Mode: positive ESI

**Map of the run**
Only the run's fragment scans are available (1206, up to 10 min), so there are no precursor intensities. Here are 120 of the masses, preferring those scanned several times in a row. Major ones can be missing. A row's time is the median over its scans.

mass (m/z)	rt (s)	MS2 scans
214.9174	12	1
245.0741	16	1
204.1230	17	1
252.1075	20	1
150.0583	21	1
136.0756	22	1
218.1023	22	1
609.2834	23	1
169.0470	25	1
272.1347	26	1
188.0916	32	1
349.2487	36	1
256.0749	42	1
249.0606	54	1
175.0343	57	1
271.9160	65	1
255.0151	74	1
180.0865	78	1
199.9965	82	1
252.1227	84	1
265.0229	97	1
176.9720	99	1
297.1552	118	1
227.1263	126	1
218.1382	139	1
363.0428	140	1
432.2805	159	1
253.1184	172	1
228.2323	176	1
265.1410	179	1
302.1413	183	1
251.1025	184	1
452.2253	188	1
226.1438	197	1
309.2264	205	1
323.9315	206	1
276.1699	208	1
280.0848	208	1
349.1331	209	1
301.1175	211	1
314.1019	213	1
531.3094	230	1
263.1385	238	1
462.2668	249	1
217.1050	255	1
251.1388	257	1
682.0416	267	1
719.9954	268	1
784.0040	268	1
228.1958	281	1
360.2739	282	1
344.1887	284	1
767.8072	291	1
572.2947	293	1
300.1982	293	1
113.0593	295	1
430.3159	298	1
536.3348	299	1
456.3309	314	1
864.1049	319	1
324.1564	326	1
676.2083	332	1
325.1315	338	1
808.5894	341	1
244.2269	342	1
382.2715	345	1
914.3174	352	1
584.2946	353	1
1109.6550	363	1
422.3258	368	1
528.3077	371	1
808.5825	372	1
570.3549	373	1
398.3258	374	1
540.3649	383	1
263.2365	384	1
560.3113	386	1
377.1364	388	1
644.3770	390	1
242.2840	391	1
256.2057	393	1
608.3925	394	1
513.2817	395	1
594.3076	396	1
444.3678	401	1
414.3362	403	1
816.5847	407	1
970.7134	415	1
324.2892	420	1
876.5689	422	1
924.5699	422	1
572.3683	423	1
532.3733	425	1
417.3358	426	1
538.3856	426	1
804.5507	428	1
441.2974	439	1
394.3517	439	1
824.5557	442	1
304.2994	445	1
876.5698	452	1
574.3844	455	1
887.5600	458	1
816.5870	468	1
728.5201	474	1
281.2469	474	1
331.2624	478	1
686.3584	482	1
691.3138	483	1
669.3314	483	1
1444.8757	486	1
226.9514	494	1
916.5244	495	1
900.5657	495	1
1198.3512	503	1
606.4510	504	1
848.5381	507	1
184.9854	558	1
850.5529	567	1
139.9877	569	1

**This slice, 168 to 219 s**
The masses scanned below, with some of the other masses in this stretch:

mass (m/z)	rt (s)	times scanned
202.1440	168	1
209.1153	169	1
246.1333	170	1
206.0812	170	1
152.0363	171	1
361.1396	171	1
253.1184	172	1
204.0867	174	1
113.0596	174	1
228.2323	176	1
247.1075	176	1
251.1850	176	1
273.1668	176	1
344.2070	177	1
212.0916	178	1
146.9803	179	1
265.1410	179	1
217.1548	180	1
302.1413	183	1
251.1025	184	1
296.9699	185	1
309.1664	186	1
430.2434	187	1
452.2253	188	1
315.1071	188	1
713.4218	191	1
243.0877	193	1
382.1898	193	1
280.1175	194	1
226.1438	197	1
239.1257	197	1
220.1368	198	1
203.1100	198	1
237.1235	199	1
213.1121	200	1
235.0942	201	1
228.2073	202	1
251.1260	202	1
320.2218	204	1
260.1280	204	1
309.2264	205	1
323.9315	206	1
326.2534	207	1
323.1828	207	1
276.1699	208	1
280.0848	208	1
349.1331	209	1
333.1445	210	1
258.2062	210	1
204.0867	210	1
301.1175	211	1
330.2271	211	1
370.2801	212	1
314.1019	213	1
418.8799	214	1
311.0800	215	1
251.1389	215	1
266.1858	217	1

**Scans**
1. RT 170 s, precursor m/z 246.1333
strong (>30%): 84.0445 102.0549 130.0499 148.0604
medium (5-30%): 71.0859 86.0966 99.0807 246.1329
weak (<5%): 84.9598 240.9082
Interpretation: C11H19NO5, seen as [M+H]+. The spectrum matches Glu-C6:0, CCCCCC(=O)NC(CCC(=O)O)C(=O)O (MSI level 2). A positional isomer or stereoisomer could give the same spectrum.
Peak formulas, by exact mass:
84.0445: C4H6NO+
99.0807: C6H11O+ from *C(=O)CCCCC
102.0549: C4H8NO2+
130.0499: C5H8NO3+
148.0604: C5H10NO4+ from *NC(CCC(=O)O)C(=O)O
246.1329: C11H20NO5+ (precursor)

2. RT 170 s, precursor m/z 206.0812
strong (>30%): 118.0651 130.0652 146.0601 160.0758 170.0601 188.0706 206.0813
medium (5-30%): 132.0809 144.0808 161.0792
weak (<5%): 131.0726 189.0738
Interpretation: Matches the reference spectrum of Indolelactic acid. Formula C11H11NO3, ion [M+H]+, structure [nH]1cc(CC(O)C(=O)O)c2ccccc12. Regioisomers cannot be ruled out by MS2.
Peak formulas, by exact mass:
118.0651: C8H8N+ from *c1c[nH]c2ccccc12
130.0652: C9H8N+ indolylmethyl (quinolinium)
132.0809: C9H10N+ from *Cc1c[nH]c2ccccc12
144.0808: C10H10N+
146.0601: C9H8NO+
160.0758: C10H10NO+
170.0601: C11H8NO+
188.0706: C11H10NO2+
206.0813: C11H12NO3+ (precursor)

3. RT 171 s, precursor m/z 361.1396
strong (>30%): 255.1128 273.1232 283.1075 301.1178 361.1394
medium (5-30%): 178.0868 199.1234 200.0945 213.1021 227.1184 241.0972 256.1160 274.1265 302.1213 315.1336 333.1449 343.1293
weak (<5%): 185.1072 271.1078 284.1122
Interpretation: C18H21N2O6+; most likely C18H20N2O6 as [M+H]+. No structure assigned.
Structure candidates for C18H20N2O6 [M+H]+, most likely first:
CC1=C(CCC(=O)O)C(=Cc2[nH]c(C=O)c(C)c2CCC(=O)O)NC1=O (in silico) (9%)
Cc1c(-c2[nH]c(C=O)c(CCC(=O)O)c2C)[nH]c(C=O)c1CCC(=O)O (in silico) (3%)
Cc1c(C=O)[nH]c(-c2[nH]c(C=O)c(C)c2CCC(=O)O)c1CCC(=O)O (in silico) (3%)
not listed (85%)
Peak formulas, by exact mass:
178.0868: C10H12NO2+
185.1072: C12H13N2+
199.1234: C13H15N2+
200.0945: C12H12N2O+•
213.1021: C13H13N2O+
227.1184: C14H15N2O+
241.0972: C14H13N2O2+
255.1128: C15H15N2O2+
273.1232: C15H17N2O3+
283.1075: C16H15N2O3+
301.1178: C16H17N2O4+
315.1336: C17H19N2O4+
333.1449: C17H21N2O5+
343.1293: C18H19N2O5+
361.1394: C18H21N2O6+ (precursor)

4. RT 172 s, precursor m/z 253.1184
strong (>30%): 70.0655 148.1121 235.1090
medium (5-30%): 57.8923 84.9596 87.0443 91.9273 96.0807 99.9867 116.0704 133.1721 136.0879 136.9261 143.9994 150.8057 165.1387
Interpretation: Best ion formula, uncertain: C12H17N2O4+.
Structure candidates for C12H16N2O4 [M+H]+, most likely first:
4-[[(4S)-4-amino-4-carboxybutyl]amino]benzoic acid, NC(CCCNc1ccc(C(=O)O)cc1)C(=O)O (8%)
3-ethyl-2,5-pyrazinedipropanoic acid, CCc1nc(CCC(=O)O)cnc1CCC(=O)O (4%)
not listed (88%)
Peak formulas, by exact mass:
70.0655: C4H8N+
87.0443: C4H7O2+
96.0807: C6H10N+
116.0704: C5H10NO2+
148.1121: C10H14N+
165.1387: C10H17N2+

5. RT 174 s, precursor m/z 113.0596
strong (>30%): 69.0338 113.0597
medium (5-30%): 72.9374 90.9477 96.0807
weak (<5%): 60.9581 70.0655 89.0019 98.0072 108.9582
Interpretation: Composition C6H9O2+; not identified further.
Structure candidates for C6H10O3 [M+H-H2O]+, most likely first:
(Hydroxyethyl)methacrylate, C=C(C)C(=O)OCCO (46%)
not listed (54%)
Peak formulas, by exact mass:
69.0338: C4H5O+
113.0597: C6H9O2+ (precursor)

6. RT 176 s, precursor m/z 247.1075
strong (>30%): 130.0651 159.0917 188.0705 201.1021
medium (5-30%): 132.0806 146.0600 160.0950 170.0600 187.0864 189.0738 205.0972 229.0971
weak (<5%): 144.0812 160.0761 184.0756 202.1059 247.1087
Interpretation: [M+H]+ of N-Acetyltryptophan (C13H14N2O3); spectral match. C(=O)(O)C(Cc1c[nH]c2ccccc12)NC(C)=O.
Peak formulas, by exact mass:
130.0651: C9H8N+ indolylmethyl (quinolinium)
132.0806: C9H10N+ from *Cc1c[nH]c2ccccc12
144.0812: C10H10N+
146.0600: C9H8NO+
159.0917: C10H11N2+ tryptophan immonium
160.0761: C10H10NO+
170.0600: C11H8NO+
184.0756: C12H10NO+
187.0864: C11H11N2O+
188.0705: C11H10NO2+ from *C(Cc1c[nH]c2ccccc12)C(=O)O
201.1021: C12H13N2O+
205.0972: C11H13N2O2+
229.0971: C13H13N2O2+
247.1087: C13H15N2O3+ (precursor)

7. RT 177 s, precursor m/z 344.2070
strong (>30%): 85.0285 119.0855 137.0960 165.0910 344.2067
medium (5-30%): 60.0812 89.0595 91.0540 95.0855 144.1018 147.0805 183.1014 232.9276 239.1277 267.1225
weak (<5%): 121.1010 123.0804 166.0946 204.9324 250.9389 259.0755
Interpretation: [M+H]+ of CAR 10:2;O2, C17H29NO6 (rule-based lipid annotation).
Peak formulas, by exact mass:
60.0812: C3H10N+
85.0285: C4H5O2+
89.0595: C4H9O2+
91.0540: C7H7+
95.0855: C7H11+
119.0855: C9H11+
121.1010: C9H13+
137.0960: C9H13O+
144.1018: C7H14NO2+
147.0805: C10H11O+
165.0910: C10H13O2+
183.1014: C10H15O3+
239.1277: C13H19O4+
267.1225: C14H19O5+
344.2067: C17H30NO6+ (precursor)

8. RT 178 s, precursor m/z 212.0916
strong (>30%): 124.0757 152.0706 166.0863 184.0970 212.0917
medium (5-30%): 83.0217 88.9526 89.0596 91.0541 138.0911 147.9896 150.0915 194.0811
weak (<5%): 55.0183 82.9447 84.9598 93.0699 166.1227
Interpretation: C10H14NO4+; most likely C10H13NO4 as [M+H]+. No structure assigned.
Peak formulas, by exact mass:
55.0183: C3H3O+
89.0596: C4H9O2+
91.0541: C7H7+
124.0757: C7H10NO+
138.0911: C8H12NO+
150.0915: C9H12NO+
152.0706: C8H10NO2+
166.0863: C9H12NO2+
184.0970: C9H14NO3+
194.0811: C10H12NO3+
212.0917: C10H14NO4+ (precursor)

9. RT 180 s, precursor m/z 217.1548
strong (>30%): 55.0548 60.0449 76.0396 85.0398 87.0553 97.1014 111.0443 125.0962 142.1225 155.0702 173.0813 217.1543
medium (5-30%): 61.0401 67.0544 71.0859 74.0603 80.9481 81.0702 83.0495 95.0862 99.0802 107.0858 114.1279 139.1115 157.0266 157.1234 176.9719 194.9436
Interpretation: Composition C10H21N2O3+; not identified further.
Peak formulas, by exact mass:
55.0548: C4H7+
60.0449: C2H6NO+
67.0544: C5H7+
71.0859: C5H11+
74.0603: C3H8NO+
76.0396: C2H6NO2+
81.0702: C6H9+
83.0495: C5H7O+
85.0398: C3H5N2O+
87.0553: C3H7N2O+
95.0862: C7H11+
97.1014: C7H13+
99.0802: C6H11O+
107.0858: C8H11+
111.0443: C6H7O2+
114.1279: C7H16N+
125.0962: C8H13O+
139.1115: C9H15O+
142.1225: C8H16NO+
217.1543: C10H21N2O3+ (precursor)

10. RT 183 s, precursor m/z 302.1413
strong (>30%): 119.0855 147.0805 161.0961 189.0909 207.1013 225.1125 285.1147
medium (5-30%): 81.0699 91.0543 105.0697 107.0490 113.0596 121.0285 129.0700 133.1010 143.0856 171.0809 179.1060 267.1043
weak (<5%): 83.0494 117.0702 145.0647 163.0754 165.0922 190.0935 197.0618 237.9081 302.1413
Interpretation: Composition C14H24NO4S+; not identified further.
Peak formulas, by exact mass:
81.0699: C6H9+
91.0543: C7H7+
105.0697: C8H9+
107.0490: C7H7O+
113.0596: C6H9O2+
117.0702: C9H9+
119.0855: C9H11+
121.0285: C7H5O2+
129.0700: C10H9+
133.1010: C10H13+
143.0856: C11H11+
147.0805: C10H11O+
161.0961: C11H13O+
163.0754: C10H11O2+
171.0809: C12H11O+
179.1060: C11H15O2+
189.0909: C12H13O2+
207.1013: C12H15O3+
225.1125: C12H17O4+
267.1043: C14H19O3S+
285.1147: C14H21O4S+
302.1413: C14H24NO4S+ (precursor)

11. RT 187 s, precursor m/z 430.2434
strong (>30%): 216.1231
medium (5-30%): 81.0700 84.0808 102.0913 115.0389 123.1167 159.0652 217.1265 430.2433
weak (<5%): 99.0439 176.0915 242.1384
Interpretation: Composition C21H36NO8+; not identified further. Class: Carboxylic acids and derivatives.
Peak formulas, by exact mass:
81.0700: C6H9+
84.0808: C5H10N+
99.0439: C5H7O2+
102.0913: C5H12NO+
115.0389: C5H7O3+
123.1167: C9H15+
159.0652: C7H11O4+
176.0915: C7H14NO4+
216.1231: C10H18NO4+
242.1384: C12H20NO4+
430.2433: C21H36NO8+ (precursor)

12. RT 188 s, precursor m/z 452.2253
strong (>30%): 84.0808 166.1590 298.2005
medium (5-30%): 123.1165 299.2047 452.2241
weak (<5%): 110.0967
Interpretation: Tentatively COC(=O)CCC(=O)OCCN1C(C)(C)CC(OC(=O)CCC(=O)OC)CC1(C)C (C21H35NO8, [M+Na]+).
Structure candidates for C21H35NO8 [M+Na]+, most likely first:
COC(=O)CCC(=O)OCCN1C(C)(C)CC(OC(=O)CCC(=O)OC)CC1(C)C (52%)
not listed (48%)
Peak formulas, by exact mass:
84.0808: C5H10N+
123.1165: C9H15+
166.1590: C11H20N+
298.2005: C16H28NO4+
452.2241: C21H35NNaO8+ (precursor)

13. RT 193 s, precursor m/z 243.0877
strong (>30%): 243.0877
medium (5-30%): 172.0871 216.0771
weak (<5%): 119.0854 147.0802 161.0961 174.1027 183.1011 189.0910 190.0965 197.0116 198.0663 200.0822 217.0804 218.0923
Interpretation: C12H10N4O2, seen as [M+H]+. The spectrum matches lumichrome, Cc1cc2nc3nc(O)nc(O)c3nc2cc1C (MSI level 2).
Peak formulas, by exact mass:
172.0871: C10H10N3+
198.0663: C11H8N3O+
200.0822: C11H10N3O+
216.0771: C11H10N3O2+
243.0877: C12H11N4O2+ (precursor)

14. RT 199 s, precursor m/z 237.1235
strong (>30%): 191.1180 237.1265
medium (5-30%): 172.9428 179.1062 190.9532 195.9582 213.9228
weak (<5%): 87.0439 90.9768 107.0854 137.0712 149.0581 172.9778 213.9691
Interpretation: C12H17N2O3+; most likely C12H16N2O3 as [M+H]+. No structure assigned.
Structure candidates for C12H16N2O3 [M+H]+, most likely first:
4-methyl-2-(pyridine-3-carbonylamino)pentanoic acid, CC(C)CC(NC(=O)c1cccnc1)C(=O)O (29%)
not listed (71%)
Peak formulas, by exact mass:
179.1062: C11H15O2+
191.1180: C11H15N2O+

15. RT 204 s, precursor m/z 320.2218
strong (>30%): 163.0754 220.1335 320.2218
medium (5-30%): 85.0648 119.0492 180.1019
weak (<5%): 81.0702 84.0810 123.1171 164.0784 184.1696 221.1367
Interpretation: C19H30NO3+; most likely C19H29NO3 as [M+H]+. No structure assigned.
Structure candidates for C19H29NO3 [M+H]+, most likely first:
Cc1ccc(C(=O)OCCN2C(C)(C)CC(O)CC2(C)C)cc1 (in silico) (15%)
not listed (85%)
Peak formulas, by exact mass:
81.0702: C6H9+
84.0810: C5H10N+
85.0648: C5H9O+
119.0492: C8H7O+
123.1171: C9H15+
163.0754: C10H11O2+
180.1019: C10H14NO2+
184.1696: C11H22NO+
220.1335: C13H18NO2+
320.2218: C19H30NO3+ (precursor)

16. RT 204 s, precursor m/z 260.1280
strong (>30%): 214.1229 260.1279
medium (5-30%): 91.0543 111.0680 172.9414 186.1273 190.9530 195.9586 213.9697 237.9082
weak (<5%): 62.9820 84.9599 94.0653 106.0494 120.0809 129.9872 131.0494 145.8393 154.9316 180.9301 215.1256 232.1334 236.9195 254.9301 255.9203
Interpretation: Composition C15H18NO3+; not identified further.
Peak formulas, by exact mass:
91.0543: C7H7+
94.0653: C6H8N+
120.0809: C8H10N+
131.0494: C9H7O+
186.1273: C13H16N+
214.1229: C14H16NO+
232.1334: C14H18NO2+
260.1279: C15H18NO3+ (precursor)

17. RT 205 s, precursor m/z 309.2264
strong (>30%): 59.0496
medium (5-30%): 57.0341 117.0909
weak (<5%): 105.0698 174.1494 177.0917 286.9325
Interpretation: C15H33O6+; most likely C15H32O6 as [M+H]+. No structure assigned.
Structure candidates for C15H32O6 [M+H]+, most likely first:
PPG (5), CC(O)COC(C)COC(C)COC(C)COC(C)CO (28%)
CC(O)COCC(C)OC(C)COCC(C)OC(C)CO (8%)
CC(O)COC(C)COCC(C)OCC(C)OCC(C)O (4%)
OCCCOCCCOCCCOCCCOCCCO (3%)
not listed (57%)
Peak formulas, by exact mass:
57.0341: C3H5O+
59.0496: C3H7O+
117.0909: C6H13O2+

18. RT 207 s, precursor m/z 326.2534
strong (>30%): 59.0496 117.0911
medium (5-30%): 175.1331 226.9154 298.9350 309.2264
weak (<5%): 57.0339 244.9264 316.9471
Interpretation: Comes out with scan 17, and the two masses fit one molecule, C15H32O6, as [M+H]+ there and [M+NH4]+ here. Tentatively PPG (5), CC(O)COC(C)COC(C)COC(C)COC(C)CO (C15H32O6, [M+NH4]+).
Structure candidates for C15H32O6 [M+NH4]+, most likely first:
PPG (5), CC(O)COC(C)COC(C)COC(C)COC(C)CO (70%)
OCCCOCCCOCCCOCCCOCCCO (9%)
CC(O)COCC(C)OC(C)COCC(C)OC(C)CO (3%)
not listed (18%)
Peak formulas, by exact mass:
57.0339: C3H5O+
59.0496: C3H7O+
117.0911: C6H13O2+
175.1331: C9H19O3+
309.2264: C15H33O6+

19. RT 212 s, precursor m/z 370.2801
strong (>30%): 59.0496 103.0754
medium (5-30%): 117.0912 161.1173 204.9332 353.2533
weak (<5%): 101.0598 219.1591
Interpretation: C17H40NO7+; most likely C17H36O7 as [M+NH4]+. No structure assigned.
Structure candidates for C17H36O7 [M+NH4]+, most likely first:
CC(O)COC(C)COC(C)COC(C)COC(C)COCCO (in silico) (10%)
CC(CO)OCC(C)OCC(C)OCC(C)OCC(C)OCCO (in silico) (3%)
not listed (87%)
Peak formulas, by exact mass:
59.0496: C3H7O+
101.0598: C5H9O2+
103.0754: C5H11O2+
117.0912: C6H13O2+
161.1173: C8H17O3+
353.2533: C17H37O7+

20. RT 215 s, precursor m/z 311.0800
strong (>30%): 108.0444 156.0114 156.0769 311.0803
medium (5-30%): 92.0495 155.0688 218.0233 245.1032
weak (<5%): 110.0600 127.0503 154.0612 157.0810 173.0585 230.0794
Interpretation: Neutral formula C12H14N4O4S ([M+H]+); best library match Sulfadimethoxine, SMILES COc1cc(NS(=O)(=O)c2ccc(N)cc2)nc(OC)n1. Ambiguous: Sulfadoxine (COc1ncnc(NS(=O)(=O)c2ccc(N)cc2)c1OC) fits too.
Peak formulas, by exact mass:
92.0495: C6H6N+
108.0444: C6H6NO+
110.0600: C6H8NO+
127.0503: C5H7N2O2+
154.0612: C6H8N3O2+
156.0114: C6H6NO2S+
156.0769: C6H10N3O2+
218.0233: C6H8N3O4S+
245.1032: C12H13N4O2+
311.0803: C12H15N4O4S+ (precursor)

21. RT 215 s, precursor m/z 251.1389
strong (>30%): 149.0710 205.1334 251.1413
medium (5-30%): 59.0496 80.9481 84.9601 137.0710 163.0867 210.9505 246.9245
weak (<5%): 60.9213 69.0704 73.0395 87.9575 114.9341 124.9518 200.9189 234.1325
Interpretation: Precursor loses CH2O2 to 205.1334. Tentative formulas, best first: C13H19N2O3+, score 0.90. Top candidate: [M+H]+ of C13H18N2O3. Under C13H19N2O3+: fragment formulas: 205.1334 C12H17N2O+, 163.0867 C9H11N2O+, 149.0710 C8H9N2O+, 137.0710 C7H9N2O+, 69.0704 C5H9+, 59.0496 C3H7O+.

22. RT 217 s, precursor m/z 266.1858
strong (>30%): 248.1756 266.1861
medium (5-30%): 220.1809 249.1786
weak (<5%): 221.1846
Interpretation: C14H24N3O2+; most likely C14H23N3O2 as [M+H]+. No structure assigned.
Peak formulas, by exact mass:
220.1809: C13H22N3+
248.1756: C14H22N3O+
266.1861: C14H24N3O2+ (precursor)

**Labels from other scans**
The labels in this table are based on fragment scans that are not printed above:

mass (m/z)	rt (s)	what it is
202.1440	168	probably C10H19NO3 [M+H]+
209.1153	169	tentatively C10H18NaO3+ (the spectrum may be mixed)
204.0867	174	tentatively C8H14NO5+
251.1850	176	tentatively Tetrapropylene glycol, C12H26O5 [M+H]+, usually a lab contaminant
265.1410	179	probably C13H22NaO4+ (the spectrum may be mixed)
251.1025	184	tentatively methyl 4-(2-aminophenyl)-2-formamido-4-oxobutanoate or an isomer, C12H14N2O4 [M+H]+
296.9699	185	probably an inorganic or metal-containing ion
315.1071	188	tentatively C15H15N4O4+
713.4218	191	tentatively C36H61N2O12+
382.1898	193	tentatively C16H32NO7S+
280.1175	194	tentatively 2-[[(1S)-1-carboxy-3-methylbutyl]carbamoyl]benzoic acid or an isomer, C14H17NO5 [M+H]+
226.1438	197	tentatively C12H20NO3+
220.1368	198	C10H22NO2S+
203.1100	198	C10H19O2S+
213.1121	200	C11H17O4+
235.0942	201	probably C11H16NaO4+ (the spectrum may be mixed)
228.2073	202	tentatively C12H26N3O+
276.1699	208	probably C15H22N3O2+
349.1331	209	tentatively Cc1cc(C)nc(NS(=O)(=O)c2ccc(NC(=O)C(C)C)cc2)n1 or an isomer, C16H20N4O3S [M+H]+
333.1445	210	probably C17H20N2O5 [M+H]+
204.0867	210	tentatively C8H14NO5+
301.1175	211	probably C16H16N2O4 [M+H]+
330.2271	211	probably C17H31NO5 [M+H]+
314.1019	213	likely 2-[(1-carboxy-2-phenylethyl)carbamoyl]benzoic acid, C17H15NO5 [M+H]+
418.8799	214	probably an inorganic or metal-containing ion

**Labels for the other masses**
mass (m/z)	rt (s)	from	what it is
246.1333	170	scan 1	putatively Glu-C6:0, C11H19NO5 [M+H]+
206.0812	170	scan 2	putatively Indolelactic acid, C11H11NO3 [M+H]+
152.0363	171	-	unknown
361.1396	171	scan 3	probably C18H20N2O6 [M+H]+
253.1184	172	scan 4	tentatively C12H17N2O4+
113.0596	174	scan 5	C6H9O2+
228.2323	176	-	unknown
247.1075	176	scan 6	putatively N-Acetyltryptophan, C13H14N2O3 [M+H]+
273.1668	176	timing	probably [M+Na]+ of the molecule that gives 251.1850 (tentatively Tetrapropylene glycol), usually a lab contaminant
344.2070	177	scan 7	CAR 10:2;O2, C17H29NO6 [M+H]+
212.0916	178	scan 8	probably C10H13NO4 [M+H]+
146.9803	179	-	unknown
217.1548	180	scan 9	C10H21N2O3+
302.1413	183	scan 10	C14H24NO4S+
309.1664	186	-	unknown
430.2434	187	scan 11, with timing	probably [M+H]+ of the molecule that gives 452.2253 (C21H35NO8), usually a lab contaminant
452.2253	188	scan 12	tentatively COC(=O)CCC(=O)OCCN1C(C)(C)CC(OC(=O)CCC(=O)OC)CC1(C)C, C21H35NO8 [M+Na]+, usually a lab contaminant
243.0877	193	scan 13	putatively lumichrome, C12H10N4O2 [M+H]+
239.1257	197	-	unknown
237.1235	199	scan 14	probably C12H16N2O3 [M+H]+
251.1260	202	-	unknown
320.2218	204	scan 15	probably C19H29NO3 [M+H]+
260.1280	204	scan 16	C15H18NO3+
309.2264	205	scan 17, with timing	probably [M+H]+ of the molecule that gives 326.2534 (tentatively PPG (5)), usually a lab contaminant
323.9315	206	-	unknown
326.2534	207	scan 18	tentatively PPG (5), C15H32O6 [M+NH4]+, usually a lab contaminant
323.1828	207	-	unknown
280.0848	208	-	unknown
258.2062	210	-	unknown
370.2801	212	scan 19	probably C17H36O7 [M+NH4]+
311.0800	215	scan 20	putatively Sulfadimethoxine or an isomer, C12H14N4O4S [M+H]+, often an added standard
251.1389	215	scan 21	unknown
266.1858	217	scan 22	probably C14H23N3O2 [M+H]+

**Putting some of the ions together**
- At 176 s, 2 masses probably come from one molecule, tentatively Tetrapropylene glycol (C12H26O5), usually a lab contaminant: 251.1850 [M+H]+ and 273.1668 [M+Na]+.
- At 188 s, 2 masses probably come from one molecule, tentatively COC(=O)CCC(=O)OCCN1C(C)(C)CC(OC(=O)CCC(=O)OC)CC1(C)C (C21H35NO8), usually a lab contaminant: 452.2253 [M+Na]+ and 430.2434 [M+H]+.
- At 207 s, 2 masses probably come from one molecule, tentatively PPG (5) (C15H32O6), usually a lab contaminant: 326.2534 [M+NH4]+ and 309.2264 [M+H]+.